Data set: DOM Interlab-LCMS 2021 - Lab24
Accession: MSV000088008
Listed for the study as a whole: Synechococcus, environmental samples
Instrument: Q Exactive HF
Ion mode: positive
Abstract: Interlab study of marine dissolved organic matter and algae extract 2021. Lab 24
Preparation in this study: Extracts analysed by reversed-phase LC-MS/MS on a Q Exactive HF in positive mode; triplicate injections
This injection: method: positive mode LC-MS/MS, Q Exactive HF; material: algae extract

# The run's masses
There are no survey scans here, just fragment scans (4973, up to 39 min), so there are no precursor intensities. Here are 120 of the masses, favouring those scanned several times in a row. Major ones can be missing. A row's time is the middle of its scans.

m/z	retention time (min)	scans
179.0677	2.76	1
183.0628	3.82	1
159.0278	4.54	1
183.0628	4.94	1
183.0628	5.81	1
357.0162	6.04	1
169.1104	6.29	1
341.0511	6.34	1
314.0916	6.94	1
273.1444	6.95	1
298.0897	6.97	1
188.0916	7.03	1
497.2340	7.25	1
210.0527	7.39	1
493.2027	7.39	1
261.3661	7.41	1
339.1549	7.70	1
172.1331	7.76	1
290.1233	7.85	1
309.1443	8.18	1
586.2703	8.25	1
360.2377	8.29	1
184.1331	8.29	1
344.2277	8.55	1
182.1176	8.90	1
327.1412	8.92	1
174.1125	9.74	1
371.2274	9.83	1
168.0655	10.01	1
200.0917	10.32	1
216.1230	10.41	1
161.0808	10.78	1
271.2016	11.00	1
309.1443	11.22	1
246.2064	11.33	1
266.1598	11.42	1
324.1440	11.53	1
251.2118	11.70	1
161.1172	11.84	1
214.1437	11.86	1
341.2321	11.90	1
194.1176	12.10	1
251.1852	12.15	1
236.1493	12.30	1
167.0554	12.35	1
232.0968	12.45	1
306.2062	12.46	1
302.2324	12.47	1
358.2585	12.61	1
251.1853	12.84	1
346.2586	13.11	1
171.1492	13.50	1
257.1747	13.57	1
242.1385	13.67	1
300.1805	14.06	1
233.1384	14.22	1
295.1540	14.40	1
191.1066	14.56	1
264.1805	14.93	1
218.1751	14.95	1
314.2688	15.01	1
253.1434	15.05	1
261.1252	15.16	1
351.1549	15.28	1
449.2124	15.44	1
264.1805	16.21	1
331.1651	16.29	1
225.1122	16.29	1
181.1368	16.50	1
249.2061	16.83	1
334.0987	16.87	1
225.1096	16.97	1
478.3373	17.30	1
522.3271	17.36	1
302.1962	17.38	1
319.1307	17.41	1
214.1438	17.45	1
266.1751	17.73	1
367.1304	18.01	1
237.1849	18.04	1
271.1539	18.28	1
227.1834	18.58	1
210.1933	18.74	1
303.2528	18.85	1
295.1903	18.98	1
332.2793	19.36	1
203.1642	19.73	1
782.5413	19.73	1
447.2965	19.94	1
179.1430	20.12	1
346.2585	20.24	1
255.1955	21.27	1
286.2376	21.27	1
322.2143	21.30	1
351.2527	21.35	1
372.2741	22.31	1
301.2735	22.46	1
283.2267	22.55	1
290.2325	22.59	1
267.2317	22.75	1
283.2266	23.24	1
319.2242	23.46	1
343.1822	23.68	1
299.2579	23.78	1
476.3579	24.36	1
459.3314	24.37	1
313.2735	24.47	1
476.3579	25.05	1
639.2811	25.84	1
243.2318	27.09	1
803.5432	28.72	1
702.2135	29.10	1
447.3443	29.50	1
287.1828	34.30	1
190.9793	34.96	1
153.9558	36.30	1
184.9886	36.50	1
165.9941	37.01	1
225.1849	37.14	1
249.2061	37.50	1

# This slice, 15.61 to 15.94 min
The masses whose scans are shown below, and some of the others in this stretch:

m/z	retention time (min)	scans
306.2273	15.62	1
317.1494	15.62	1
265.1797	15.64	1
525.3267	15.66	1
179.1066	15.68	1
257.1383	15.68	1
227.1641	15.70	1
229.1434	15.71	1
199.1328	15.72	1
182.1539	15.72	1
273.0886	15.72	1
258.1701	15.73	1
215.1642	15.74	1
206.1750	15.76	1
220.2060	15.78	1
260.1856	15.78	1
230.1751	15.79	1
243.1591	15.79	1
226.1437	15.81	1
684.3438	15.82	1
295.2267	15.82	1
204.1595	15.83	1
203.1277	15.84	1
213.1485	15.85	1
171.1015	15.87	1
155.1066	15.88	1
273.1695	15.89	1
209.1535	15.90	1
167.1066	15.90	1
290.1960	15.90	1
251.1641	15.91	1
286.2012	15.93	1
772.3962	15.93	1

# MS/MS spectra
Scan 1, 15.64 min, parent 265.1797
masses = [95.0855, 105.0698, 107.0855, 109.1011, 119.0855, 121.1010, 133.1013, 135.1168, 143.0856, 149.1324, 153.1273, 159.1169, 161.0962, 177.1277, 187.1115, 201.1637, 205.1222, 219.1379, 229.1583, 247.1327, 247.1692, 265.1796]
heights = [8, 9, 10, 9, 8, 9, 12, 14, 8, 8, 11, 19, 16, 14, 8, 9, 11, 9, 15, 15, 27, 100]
Ion formula C16H25O3+; adduct and structure open.
Annotated peaks: 265.1796 precursor; 247.1692 C16H23O2+ loss of H2O; 229.1583 C16H21O+ loss of 2 H2O; 219.1379 C14H19O2+ loss of C2H6O; 205.1222 C13H17O2+ loss of C3H8O; 201.1637 C15H21+ loss of CH2O2 + H2O; 187.1115 C13H15O+; 177.1277 C12H17O+ loss of C4H8O2; 161.0962 C11H13O+ loss of C5H12O2; 159.1169 C12H15+ loss of C4H10O3; 153.1273 C10H17O+ loss of C6H8O2; 149.1324 C11H17+ loss of C5H8O3; 143.0856 C11H11+; 135.1168 C10H15+ loss of C6H10O3; 133.1013 C10H13+ loss of C6H12O3; 119.0855 C9H11+ loss of C7H14O3; 109.1011 C8H13+ loss of C8H12O3; 107.0855 C8H11+ loss of C8H14O3; 105.0698 C8H9+ loss of C8H16O3; 95.0855 C7H11+ loss of C9H14O3

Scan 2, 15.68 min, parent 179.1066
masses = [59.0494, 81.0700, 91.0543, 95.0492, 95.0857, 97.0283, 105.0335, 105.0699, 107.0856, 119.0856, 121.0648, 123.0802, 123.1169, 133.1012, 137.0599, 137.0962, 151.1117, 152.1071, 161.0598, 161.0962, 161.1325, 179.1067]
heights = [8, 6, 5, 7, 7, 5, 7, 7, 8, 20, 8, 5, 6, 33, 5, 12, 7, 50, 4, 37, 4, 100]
C11H15O2+; most likely C11H14O2 as [M+H]+. No structure assigned.
Annotated peaks: 179.1067 precursor; 161.0962 C11H13O+ loss of H2O; 151.1117 C10H15O+ loss of CO; 137.0962 C9H13O+ loss of C2H2O; 137.0599 C8H9O2+ loss of C3H6; 133.1012 C10H13+ loss of CH2O2; 123.1169 C9H15+ loss of C2O2; 123.0802 C8H11O+ loss of C3H4O; 121.0648 C8H9O+ loss of C3H6O; 119.0856 C9H11+ loss of C2H4O2; 107.0856 C8H11+ loss of C3H4O2; 105.0699 C8H9+ loss of C3H6O2; 105.0335 C7H5O+ loss of C4H10O; 97.0283 C5H5O2+ loss of C6H10; 95.0857 C7H11+ loss of C4H4O2; 95.0492 C6H7O+ loss of C5H8O; 91.0543 C7H7+ loss of C4H8O2; 81.0700 C6H9+ loss of C5H6O2; 59.0494 C3H7O+ loss of C8H8O

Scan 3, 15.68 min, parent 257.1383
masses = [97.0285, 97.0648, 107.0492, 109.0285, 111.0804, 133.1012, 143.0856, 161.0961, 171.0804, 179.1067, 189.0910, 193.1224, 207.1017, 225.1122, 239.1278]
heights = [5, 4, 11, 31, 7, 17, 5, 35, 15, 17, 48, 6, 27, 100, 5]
C13H21O5+; most likely C13H20O5 as [M+H]+. No structure assigned.
Annotated peaks: 239.1278 C13H19O4+ loss of H2O; 225.1122 C12H17O4+ loss of CH4O; 207.1017 C12H15O3+; 193.1224 C12H17O2+ loss of CH2O2 + H2O; 189.0910 C12H13O2+; 179.1067 C11H15O2+ loss of C2H6O3; 171.0804 C12H11O+; 161.0961 C11H13O+; 143.0856 C11H11+; 133.1012 C10H13+ loss of C3H8O5; 111.0804 C7H11O+ loss of C6H10O4; 109.0285 C6H5O2+ loss of C7H16O3; 107.0492 C7H7O+ loss of C6H14O4; 97.0648 C6H9O+ loss of C7H12O4; 97.0285 C5H5O2+ loss of C8H16O3

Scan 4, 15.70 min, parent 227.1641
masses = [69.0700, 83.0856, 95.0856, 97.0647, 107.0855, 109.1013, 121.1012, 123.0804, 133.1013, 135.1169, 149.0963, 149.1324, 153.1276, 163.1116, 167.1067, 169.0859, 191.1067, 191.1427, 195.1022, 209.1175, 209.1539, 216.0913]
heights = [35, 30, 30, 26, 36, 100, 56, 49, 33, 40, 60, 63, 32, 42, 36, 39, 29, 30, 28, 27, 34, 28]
Ion formula C13H23O3+; adduct and structure open.
Annotated peaks: 209.1539 C13H21O2+ loss of H2O; 191.1427 C13H19O+ loss of 2 H2O; 169.0859 C9H13O3+ loss of C4H10; 167.1067 C10H15O2+ loss of C3H8O; 163.1116 C11H15O+; 153.1276 C10H17O+ loss of C3H6O2; 149.1324 C11H17+ loss of C2H6O3; 149.0963 C10H13O+; 135.1169 C10H15+ loss of C3H8O3; 133.1013 C10H13+; 123.0804 C8H11O+ loss of C5H12O2; 109.1013 C8H13+ loss of C5H10O3; 107.0855 C8H11+ loss of C5H12O3; 97.0647 C6H9O+ loss of C7H14O2; 95.0856 C7H11+ loss of C6H12O3; 83.0856 C6H11+ loss of C7H12O3; 69.0700 C5H9+ loss of C8H14O3

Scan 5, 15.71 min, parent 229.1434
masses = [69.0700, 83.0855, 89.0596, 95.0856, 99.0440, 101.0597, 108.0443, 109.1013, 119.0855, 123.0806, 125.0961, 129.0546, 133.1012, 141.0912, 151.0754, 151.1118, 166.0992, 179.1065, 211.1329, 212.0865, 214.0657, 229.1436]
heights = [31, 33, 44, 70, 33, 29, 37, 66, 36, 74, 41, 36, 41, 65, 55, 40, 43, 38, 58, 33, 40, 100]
C12H21O4+; most likely C12H20O4 as [M+H]+. No structure assigned.
Annotated peaks: 229.1436 precursor; 211.1329 C12H19O3+ loss of H2O; 179.1065 C11H15O2+; 166.0992 C10H14O2+•; 151.1118 C10H15O+ loss of C2H6O3; 151.0754 C9H11O2+; 141.0912 C8H13O2+ loss of C4H8O2; 133.1012 C10H13+; 129.0546 C6H9O3+ loss of C6H12O; 125.0961 C8H13O+ loss of C4H8O3; 123.0806 C8H11O+ loss of C4H10O3; 119.0855 C9H11+; 109.1013 C8H13+ loss of C4H8O4; 101.0597 C5H9O2+ loss of C7H12O2; 99.0440 C5H7O2+ loss of C7H14O2; 95.0856 C7H11+ loss of C5H10O4; 89.0596 C4H9O2+ loss of C8H12O2; 83.0855 C6H11+ loss of C6H10O4; 69.0700 C5H9+ loss of C7H12O4

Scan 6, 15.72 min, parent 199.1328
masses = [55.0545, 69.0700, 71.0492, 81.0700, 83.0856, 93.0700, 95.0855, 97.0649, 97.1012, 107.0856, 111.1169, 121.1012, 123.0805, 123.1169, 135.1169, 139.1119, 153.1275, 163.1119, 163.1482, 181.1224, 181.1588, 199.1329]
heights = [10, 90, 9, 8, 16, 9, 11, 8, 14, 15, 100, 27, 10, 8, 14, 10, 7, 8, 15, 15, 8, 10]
Ion formula C11H19O3+; adduct and structure open.
Annotated peaks: 199.1329 precursor; 181.1224 C11H17O2+ loss of H2O; 163.1119 C11H15O+ loss of 2 H2O; 153.1275 C10H17O+ loss of CH2O2; 139.1119 C9H15O+ loss of C2H4O2; 135.1169 C10H15+ loss of CH2O2 + H2O; 123.1169 C9H15+ loss of C2H4O3; 123.0805 C8H11O+ loss of C3H8O2; 111.1169 C8H15+ loss of C3H4O3; 107.0856 C8H11+ loss of C3H8O3; 97.1012 C7H13+ loss of C4H6O3; 97.0649 C6H9O+ loss of C5H10O2; 95.0855 C7H11+ loss of C4H8O3; 93.0700 C7H9+ loss of C4H10O3; 83.0856 C6H11+ loss of C5H8O3; 81.0700 C6H9+ loss of C5H10O3; 71.0492 C4H7O+ loss of C7H12O2; 69.0700 C5H9+ loss of C6H10O3; 55.0545 C4H7+ loss of C7H12O3

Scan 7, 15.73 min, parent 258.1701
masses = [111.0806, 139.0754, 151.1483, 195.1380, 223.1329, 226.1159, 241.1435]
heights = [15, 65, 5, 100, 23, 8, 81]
Ion formula C13H24NO4+; adduct and structure open.
Annotated peaks: 241.1435 C13H21O4+ loss of NH3; 223.1329 C13H19O3+ loss of H2O + NH3; 195.1380 C12H19O2+ loss of CH5NO2; 151.1483 C11H19+ loss of C2H5NO4; 139.0754 C8H11O2+ loss of C5H13NO2; 111.0806 C7H11O+ loss of C6H13NO3

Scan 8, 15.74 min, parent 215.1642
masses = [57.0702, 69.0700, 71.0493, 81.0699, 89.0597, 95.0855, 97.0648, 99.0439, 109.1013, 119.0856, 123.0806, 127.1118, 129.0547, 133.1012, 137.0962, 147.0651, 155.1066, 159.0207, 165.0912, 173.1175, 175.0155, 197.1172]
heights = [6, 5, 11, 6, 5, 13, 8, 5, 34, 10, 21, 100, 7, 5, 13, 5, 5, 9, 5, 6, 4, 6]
C12H23O3+; most likely C12H22O3 as [M+H]+. No structure assigned.
Annotated peaks: 173.1175 C9H17O3+ loss of C3H6; 155.1066 C9H15O2+ loss of C3H8O; 137.0962 C9H13O+; 133.1012 C10H13+; 129.0547 C6H9O3+ loss of C6H14; 127.1118 C8H15O+ loss of C4H8O2; 119.0856 C9H11+; 109.1013 C8H13+ loss of C4H10O3; 99.0439 C5H7O2+ loss of C7H16O; 97.0648 C6H9O+ loss of C6H14O2; 95.0855 C7H11+ loss of C5H12O3; 81.0699 C6H9+ loss of C6H14O3; 71.0493 C4H7O+ loss of C8H16O2; 69.0700 C5H9+ loss of C7H14O3; 57.0702 C4H9+ loss of C8H14O3

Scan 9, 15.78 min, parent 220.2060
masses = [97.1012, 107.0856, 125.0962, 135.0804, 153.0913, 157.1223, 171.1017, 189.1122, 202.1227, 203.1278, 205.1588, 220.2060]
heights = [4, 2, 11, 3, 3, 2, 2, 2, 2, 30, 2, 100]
Low-mass fragments fit 107.0856 C8H11+, 97.1012 C7H13+.

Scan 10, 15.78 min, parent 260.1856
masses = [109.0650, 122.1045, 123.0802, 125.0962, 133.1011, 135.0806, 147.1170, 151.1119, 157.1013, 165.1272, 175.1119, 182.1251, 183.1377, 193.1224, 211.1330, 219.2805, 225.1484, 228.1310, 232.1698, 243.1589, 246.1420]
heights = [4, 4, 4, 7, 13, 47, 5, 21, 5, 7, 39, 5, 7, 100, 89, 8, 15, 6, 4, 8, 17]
Ion formula C13H26NO4+; adduct and structure open.
Annotated peaks: 243.1589 C13H23O4+ loss of NH3; 225.1484 C13H21O3+ loss of H2O + NH3; 211.1330 C12H19O3+; 193.1224 C12H17O2+; 183.1377 C11H19O2+ loss of C2H7NO2; 175.1119 C12H15O+; 165.1272 C11H17O+; 157.1013 C12H13+; 151.1119 C10H15O+; 147.1170 C11H15+; 135.0806 C9H11O+; 133.1011 C10H13+; 125.0962 C8H13O+ loss of C5H13NO3; 123.0802 C8H11O+; 109.0650 C7H9O+

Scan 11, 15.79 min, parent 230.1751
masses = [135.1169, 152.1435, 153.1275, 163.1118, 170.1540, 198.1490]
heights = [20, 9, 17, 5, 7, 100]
C12H24NO3+; most likely C12H23NO3 as [M+H]+. No structure assigned. Class: Fatty Acyls.
Annotated peaks: 198.1490 C11H20NO2+ loss of CH4O; 170.1540 C10H20NO+ loss of C2H4O2; 163.1118 C11H15O+; 153.1275 C10H17O+ loss of C2H7NO2; 152.1435 C10H18N+ loss of C2H6O3; 135.1169 C10H15+

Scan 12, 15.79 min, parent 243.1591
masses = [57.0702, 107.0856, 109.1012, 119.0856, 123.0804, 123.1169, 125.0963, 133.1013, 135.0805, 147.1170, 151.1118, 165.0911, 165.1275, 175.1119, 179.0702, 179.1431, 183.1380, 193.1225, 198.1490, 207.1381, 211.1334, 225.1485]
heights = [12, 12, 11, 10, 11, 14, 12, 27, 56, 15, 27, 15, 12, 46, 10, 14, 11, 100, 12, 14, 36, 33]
C13H23O4+; most likely C13H22O4 as [M+H]+. No structure assigned.
Annotated peaks: 225.1485 C13H21O3+ loss of H2O; 211.1334 C12H19O3+ loss of CH4O; 207.1381 C13H19O2+ loss of 2 H2O; 193.1225 C12H17O2+; 183.1380 C11H19O2+ loss of C2H4O2; 179.1431 C12H19O+ loss of CH2O2 + H2O; 175.1119 C12H15O+; 165.1275 C11H17O+ loss of C2H6O3; 165.0911 C10H13O2+; 151.1118 C10H15O+ loss of C3H8O3; 147.1170 C11H15+; 133.1013 C10H13+; 125.0963 C8H13O+ loss of C5H10O3; 123.1169 C9H15+ loss of C4H8O4; 123.0804 C8H11O+ loss of C5H12O3; 119.0856 C9H11+; 109.1012 C8H13+ loss of C5H10O4; 107.0856 C8H11+ loss of C5H12O4; 57.0702 C4H9+ loss of C9H14O4

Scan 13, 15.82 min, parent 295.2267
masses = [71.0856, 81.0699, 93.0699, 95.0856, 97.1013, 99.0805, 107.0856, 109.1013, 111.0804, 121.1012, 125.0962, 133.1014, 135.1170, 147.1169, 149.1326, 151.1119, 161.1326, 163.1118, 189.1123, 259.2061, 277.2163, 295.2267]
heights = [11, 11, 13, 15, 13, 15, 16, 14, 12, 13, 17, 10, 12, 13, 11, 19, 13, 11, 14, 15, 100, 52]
Ion formula C18H31O3+; adduct and structure open.
Annotated peaks: 295.2267 precursor; 277.2163 C18H29O2+ loss of H2O; 259.2061 C18H27O+ loss of 2 H2O; 163.1118 C11H15O+ loss of C7H16O2; 161.1326 C12H17+ loss of C6H14O3; 151.1119 C10H15O+ loss of C8H16O2; 149.1326 C11H17+ loss of C7H14O3; 147.1169 C11H15+ loss of C7H16O3; 135.1170 C10H15+ loss of C8H16O3; 133.1014 C10H13+ loss of C8H18O3; 125.0962 C8H13O+ loss of C10H18O2; 111.0804 C7H11O+ loss of C11H20O2; 109.1013 C8H13+ loss of C10H18O3; 107.0856 C8H11+ loss of C10H20O3; 99.0805 C6H11O+ loss of C12H20O2; 97.1013 C7H13+ loss of C11H18O3; 95.0856 C7H11+; 93.0699 C7H9+; 81.0699 C6H9+; 71.0856 C5H11+

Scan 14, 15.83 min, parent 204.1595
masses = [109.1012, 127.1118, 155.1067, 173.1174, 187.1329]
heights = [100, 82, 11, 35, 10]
Ion formula C10H22NO3+; adduct and structure open.
Annotated peaks: 187.1329 C10H19O3+ loss of NH3; 173.1174 C9H17O3+ loss of CH5N; 155.1067 C9H15O2+; 127.1118 C8H15O+ loss of C2H7NO2; 109.1012 C8H13+

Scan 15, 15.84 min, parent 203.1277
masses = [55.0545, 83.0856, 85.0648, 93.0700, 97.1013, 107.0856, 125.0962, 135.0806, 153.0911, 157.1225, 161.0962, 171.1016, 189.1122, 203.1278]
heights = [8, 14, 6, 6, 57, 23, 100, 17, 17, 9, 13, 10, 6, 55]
Ion formula C10H19O4+; adduct and structure open.
Annotated peaks: 203.1278 precursor; 189.1122 C9H17O4+ loss of CH2; 171.1016 C9H15O3+ loss of CH4O; 157.1225 C9H17O2+ loss of CH2O2; 153.0911 C9H13O2+; 135.0806 C9H11O+; 125.0962 C8H13O+ loss of C2H6O3; 107.0856 C8H11+; 97.1013 C7H13+ loss of C3H6O4; 93.0700 C7H9+; 85.0648 C5H9O+ loss of C5H10O3; 83.0856 C6H11+ loss of C4H8O4; 55.0545 C4H7+ loss of C6H12O4

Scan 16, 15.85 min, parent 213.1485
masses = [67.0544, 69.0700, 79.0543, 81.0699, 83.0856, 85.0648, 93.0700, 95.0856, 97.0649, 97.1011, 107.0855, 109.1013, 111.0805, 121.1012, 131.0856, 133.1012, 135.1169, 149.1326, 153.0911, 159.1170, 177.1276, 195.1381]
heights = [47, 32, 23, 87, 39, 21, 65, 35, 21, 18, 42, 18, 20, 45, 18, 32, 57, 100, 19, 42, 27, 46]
Ion formula C12H21O3+; adduct and structure open.
Annotated peaks: 195.1381 C12H19O2+ loss of H2O; 177.1276 C12H17O+ loss of 2 H2O; 159.1170 C12H15+ loss of 3 H2O; 153.0911 C9H13O2+ loss of C3H8O; 149.1326 C11H17+ loss of CH2O2 + H2O; 135.1169 C10H15+ loss of C2H6O3; 133.1012 C10H13+; 131.0856 C10H11+; 111.0805 C7H11O+ loss of C5H10O2; 109.1013 C8H13+ loss of C4H8O3; 107.0855 C8H11+ loss of C4H10O3; 97.1011 C7H13+ loss of C5H8O3; 97.0649 C6H9O+ loss of C6H12O2; 95.0856 C7H11+ loss of C5H10O3; 93.0700 C7H9+ loss of C5H12O3; 85.0648 C5H9O+ loss of C7H12O2; 83.0856 C6H11+ loss of C6H10O3; 81.0699 C6H9+ loss of C6H12O3; 79.0543 C6H7+ loss of C6H14O3; 69.0700 C5H9+ loss of C7H12O3; 67.0544 C5H7+ loss of C7H14O3

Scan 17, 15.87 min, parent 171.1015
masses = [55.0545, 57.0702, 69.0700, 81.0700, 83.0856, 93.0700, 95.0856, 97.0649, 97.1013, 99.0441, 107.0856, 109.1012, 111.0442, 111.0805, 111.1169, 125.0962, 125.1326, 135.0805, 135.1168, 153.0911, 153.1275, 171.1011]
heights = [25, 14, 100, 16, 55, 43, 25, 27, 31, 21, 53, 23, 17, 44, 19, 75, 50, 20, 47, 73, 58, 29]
Ion formula C9H15O3+; adduct and structure open.
Annotated peaks: 171.1011 precursor; 153.0911 C9H13O2+ loss of H2O; 135.0805 C9H11O+ loss of 2 H2O; 125.0962 C8H13O+ loss of CH2O2; 111.0805 C7H11O+ loss of C2H4O2; 111.0442 C6H7O2+ loss of C3H8O; 109.1012 C8H13+ loss of CH2O3; 107.0856 C8H11+ loss of CH2O2 + H2O; 99.0441 C5H7O2+ loss of C4H8O; 97.1013 C7H13+ loss of C2H2O3; 97.0649 C6H9O+ loss of C3H6O2; 95.0856 C7H11+ loss of C2H4O3; 93.0700 C7H9+ loss of C2H6O3; 83.0856 C6H11+ loss of C3H4O3; 81.0700 C6H9+ loss of C3H6O3; 69.0700 C5H9+ loss of C4H6O3; 57.0702 C4H9+ loss of C5H6O3; 55.0545 C4H7+ loss of C5H8O3

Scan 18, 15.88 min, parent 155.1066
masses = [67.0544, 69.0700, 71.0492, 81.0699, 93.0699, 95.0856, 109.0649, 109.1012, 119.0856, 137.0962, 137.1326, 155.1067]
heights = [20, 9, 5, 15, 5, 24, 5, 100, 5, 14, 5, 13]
C9H15O2+; most likely C9H14O2 as [M+H]+. No structure assigned.
Annotated peaks: 155.1067 precursor; 137.0962 C9H13O+ loss of H2O; 119.0856 C9H11+ loss of 2 H2O; 109.1012 C8H13+ loss of CH2O2; 109.0649 C7H9O+ loss of C2H6O; 95.0856 C7H11+ loss of C2H4O2; 93.0699 C7H9+ loss of C2H6O2; 81.0699 C6H9+ loss of C3H6O2; 71.0492 C4H7O+ loss of C5H8O; 69.0700 C5H9+ loss of C4H6O2; 67.0544 C5H7+ loss of C4H8O2

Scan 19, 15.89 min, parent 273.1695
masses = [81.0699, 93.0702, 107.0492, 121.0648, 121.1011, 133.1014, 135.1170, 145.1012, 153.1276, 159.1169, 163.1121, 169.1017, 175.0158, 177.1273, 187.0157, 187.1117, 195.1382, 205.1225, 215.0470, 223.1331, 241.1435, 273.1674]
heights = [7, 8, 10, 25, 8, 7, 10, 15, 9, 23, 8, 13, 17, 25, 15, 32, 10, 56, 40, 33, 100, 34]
C14H25O5+; most likely C14H24O5 as [M+H]+. No structure assigned.
Annotated peaks: 273.1674 precursor; 241.1435 C13H21O4+ loss of CH4O; 223.1331 C13H19O3+; 205.1225 C13H17O2+; 195.1382 C12H19O2+ loss of C2H6O3; 187.1117 C13H15O+; 177.1273 C12H17O+; 169.1017 C13H13+; 163.1121 C11H15O+; 159.1169 C12H15+; 153.1276 C10H17O+ loss of C4H8O4; 145.1012 C11H13+; 135.1170 C10H15+ loss of C4H10O5; 133.1014 C10H13+; 121.0648 C8H9O+; 107.0492 C7H7O+; 93.0702 C7H9+ loss of C7H16O5; 81.0699 C6H9+ loss of C8H16O5

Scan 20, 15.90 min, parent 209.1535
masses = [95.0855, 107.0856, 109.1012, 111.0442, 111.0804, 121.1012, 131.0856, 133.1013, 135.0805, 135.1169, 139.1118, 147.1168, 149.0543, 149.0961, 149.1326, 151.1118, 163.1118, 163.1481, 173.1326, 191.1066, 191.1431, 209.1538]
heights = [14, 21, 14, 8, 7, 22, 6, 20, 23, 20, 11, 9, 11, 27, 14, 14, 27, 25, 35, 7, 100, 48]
Ion formula C13H21O2+; adduct and structure open.
Annotated peaks: 209.1538 precursor; 191.1431 C13H19O+ loss of H2O; 173.1326 C13H17+ loss of 2 H2O; 163.1481 C12H19+ loss of CH2O2; 163.1118 C11H15O+ loss of C2H6O; 151.1118 C10H15O+ loss of C3H6O; 149.1326 C11H17+ loss of C2H4O2; 149.0961 C10H13O+ loss of C3H8O; 147.1168 C11H15+ loss of C2H6O2; 139.1118 C9H15O+ loss of C4H6O; 135.1169 C10H15+ loss of C3H6O2; 135.0805 C9H11O+ loss of C4H10O; 133.1013 C10H13+ loss of C3H8O2; 131.0856 C10H11+; 111.0804 C7H11O+ loss of C6H10O; 111.0442 C6H7O2+ loss of C7H14; 109.1012 C8H13+ loss of C5H8O2; 107.0856 C8H11+ loss of C5H10O2; 95.0855 C7H11+ loss of C6H10O2

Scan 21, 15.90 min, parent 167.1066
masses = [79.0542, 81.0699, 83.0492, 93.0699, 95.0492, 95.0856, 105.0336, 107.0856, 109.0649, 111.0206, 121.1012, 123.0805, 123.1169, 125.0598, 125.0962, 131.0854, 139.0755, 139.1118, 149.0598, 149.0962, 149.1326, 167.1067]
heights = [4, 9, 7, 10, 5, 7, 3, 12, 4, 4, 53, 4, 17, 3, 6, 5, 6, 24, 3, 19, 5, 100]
Ion formula C10H15O2+; adduct and structure open.
Annotated peaks: 167.1067 precursor; 149.0962 C10H13O+ loss of H2O; 139.1118 C9H15O+ loss of CO; 139.0755 C8H11O2+ loss of C2H4; 131.0854 C10H11+ loss of 2 H2O; 125.0962 C8H13O+ loss of C2H2O; 125.0598 C7H9O2+ loss of C3H6; 123.1169 C9H15+ loss of CO2; 123.0805 C8H11O+ loss of C2H4O; 109.0649 C7H9O+ loss of C3H6O; 107.0856 C8H11+ loss of C2H4O2; 105.0336 C7H5O+; 95.0856 C7H11+ loss of C3H4O2; 95.0492 C6H7O+ loss of C4H8O; 93.0699 C7H9+ loss of C3H6O2; 83.0492 C5H7O+ loss of C5H8O; 81.0699 C6H9+ loss of C4H6O2; 79.0542 C6H7+ loss of C4H8O2

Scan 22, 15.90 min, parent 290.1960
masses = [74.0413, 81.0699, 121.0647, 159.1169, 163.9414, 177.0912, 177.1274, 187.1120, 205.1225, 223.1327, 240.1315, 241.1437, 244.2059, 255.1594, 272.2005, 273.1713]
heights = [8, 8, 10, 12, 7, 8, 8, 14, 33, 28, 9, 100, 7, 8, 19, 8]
Appears at about the same time as scan 19, and the two masses fit one molecule, C14H24O5, as [M+H]+ there and [M+NH4]+ here. The ion is then C14H28NO5+.
Annotated peaks: 255.1594 C14H23O4+ loss of H2O + NH3; 241.1437 C13H21O4+; 223.1327 C13H19O3+; 205.1225 C13H17O2+; 187.1120 C13H15O+; 177.1274 C12H17O+; 177.0912 C11H13O2+; 159.1169 C12H15+; 121.0647 C8H9O+; 81.0699 C6H9+

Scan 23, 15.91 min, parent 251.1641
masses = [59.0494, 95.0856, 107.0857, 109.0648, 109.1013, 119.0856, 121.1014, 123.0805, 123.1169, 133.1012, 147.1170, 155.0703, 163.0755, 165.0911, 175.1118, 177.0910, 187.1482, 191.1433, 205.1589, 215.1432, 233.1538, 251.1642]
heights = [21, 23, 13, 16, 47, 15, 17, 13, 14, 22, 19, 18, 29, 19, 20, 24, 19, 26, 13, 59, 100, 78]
Ion formula C15H23O3+; adduct and structure open.
Annotated peaks: 251.1642 precursor; 233.1538 C15H21O2+ loss of H2O; 215.1432 C15H19O+ loss of 2 H2O; 205.1589 C14H21O+ loss of CH2O2; 191.1433 C13H19O+ loss of C2H4O2; 187.1482 C14H19+ loss of CH2O2 + H2O; 177.0910 C11H13O2+ loss of C4H10O; 175.1118 C12H15O+ loss of C3H8O2; 165.0911 C10H13O2+ loss of C5H10O; 163.0755 C10H11O2+ loss of C5H12O; 155.0703 C8H11O3+ loss of C7H12; 147.1170 C11H15+ loss of C4H8O3; 133.1012 C10H13+ loss of C5H10O3; 123.1169 C9H15+ loss of C6H8O3; 123.0805 C8H11O+ loss of C7H12O2; 119.0856 C9H11+ loss of C6H12O3; 109.1013 C8H13+ loss of C7H10O3; 109.0648 C7H9O+ loss of C8H14O2; 107.0857 C8H11+ loss of C7H12O3; 95.0856 C7H11+ loss of C8H12O3; 59.0494 C3H7O+ loss of C12H16O2

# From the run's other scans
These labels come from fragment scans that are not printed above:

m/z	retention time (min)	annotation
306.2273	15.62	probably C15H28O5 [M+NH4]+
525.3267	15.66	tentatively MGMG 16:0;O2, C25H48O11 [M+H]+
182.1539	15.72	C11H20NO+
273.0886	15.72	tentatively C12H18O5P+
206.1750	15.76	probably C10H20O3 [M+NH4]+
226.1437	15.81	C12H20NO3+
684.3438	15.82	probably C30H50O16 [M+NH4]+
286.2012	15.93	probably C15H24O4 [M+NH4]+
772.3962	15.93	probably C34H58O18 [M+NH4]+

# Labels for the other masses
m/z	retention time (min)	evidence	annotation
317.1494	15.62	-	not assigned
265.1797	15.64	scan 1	C16H25O3+
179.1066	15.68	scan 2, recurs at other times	probably C11H14O2 [M+H]+ (perhaps background, or a peak's tail)
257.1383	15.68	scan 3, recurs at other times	probably C13H20O5 [M+H]+ (perhaps background, or a peak's tail)
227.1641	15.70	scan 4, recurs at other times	C13H23O3+ (perhaps background, or a peak's tail)
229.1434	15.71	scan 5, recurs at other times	probably C12H20O4 [M+H]+ (perhaps background, or a peak's tail)
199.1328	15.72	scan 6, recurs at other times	C11H19O3+ (perhaps background, or a peak's tail)
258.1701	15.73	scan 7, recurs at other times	C13H24NO4+ (perhaps background, or a peak's tail)
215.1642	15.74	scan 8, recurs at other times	probably C12H22O3 [M+H]+ (perhaps background, or a peak's tail)
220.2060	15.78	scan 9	not assigned
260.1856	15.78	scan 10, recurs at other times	C13H26NO4+ (perhaps background, or a peak's tail)
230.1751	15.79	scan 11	probably C12H23NO3 [M+H]+
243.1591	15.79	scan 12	probably C13H22O4 [M+H]+
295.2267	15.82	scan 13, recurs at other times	C18H31O3+ (perhaps background, or a peak's tail)
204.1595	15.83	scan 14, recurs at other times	C10H22NO3+ (perhaps background, or a peak's tail)
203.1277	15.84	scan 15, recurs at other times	C10H19O4+ (perhaps background, or a peak's tail)
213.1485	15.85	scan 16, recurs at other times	C12H21O3+ (perhaps background, or a peak's tail)
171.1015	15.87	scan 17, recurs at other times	C9H15O3+ (perhaps background, or a peak's tail)
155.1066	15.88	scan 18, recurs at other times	probably C9H14O2 [M+H]+ (perhaps background, or a peak's tail)
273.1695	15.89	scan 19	probably C14H24O5 [M+H]+
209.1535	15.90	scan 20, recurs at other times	C13H21O2+ (perhaps background, or a peak's tail)
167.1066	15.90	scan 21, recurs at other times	C10H15O2+ (perhaps background, or a peak's tail)
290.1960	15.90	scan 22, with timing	probably [M+NH4]+ of the molecule that gives 273.1695 (C14H24O5)
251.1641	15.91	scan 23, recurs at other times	C15H23O3+ (perhaps background, or a peak's tail)

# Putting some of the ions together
- At 15.89 min, 2 masses probably come from one molecule, C14H24O5: 273.1695 [M+H]+ and 290.1960 [M+NH4]+.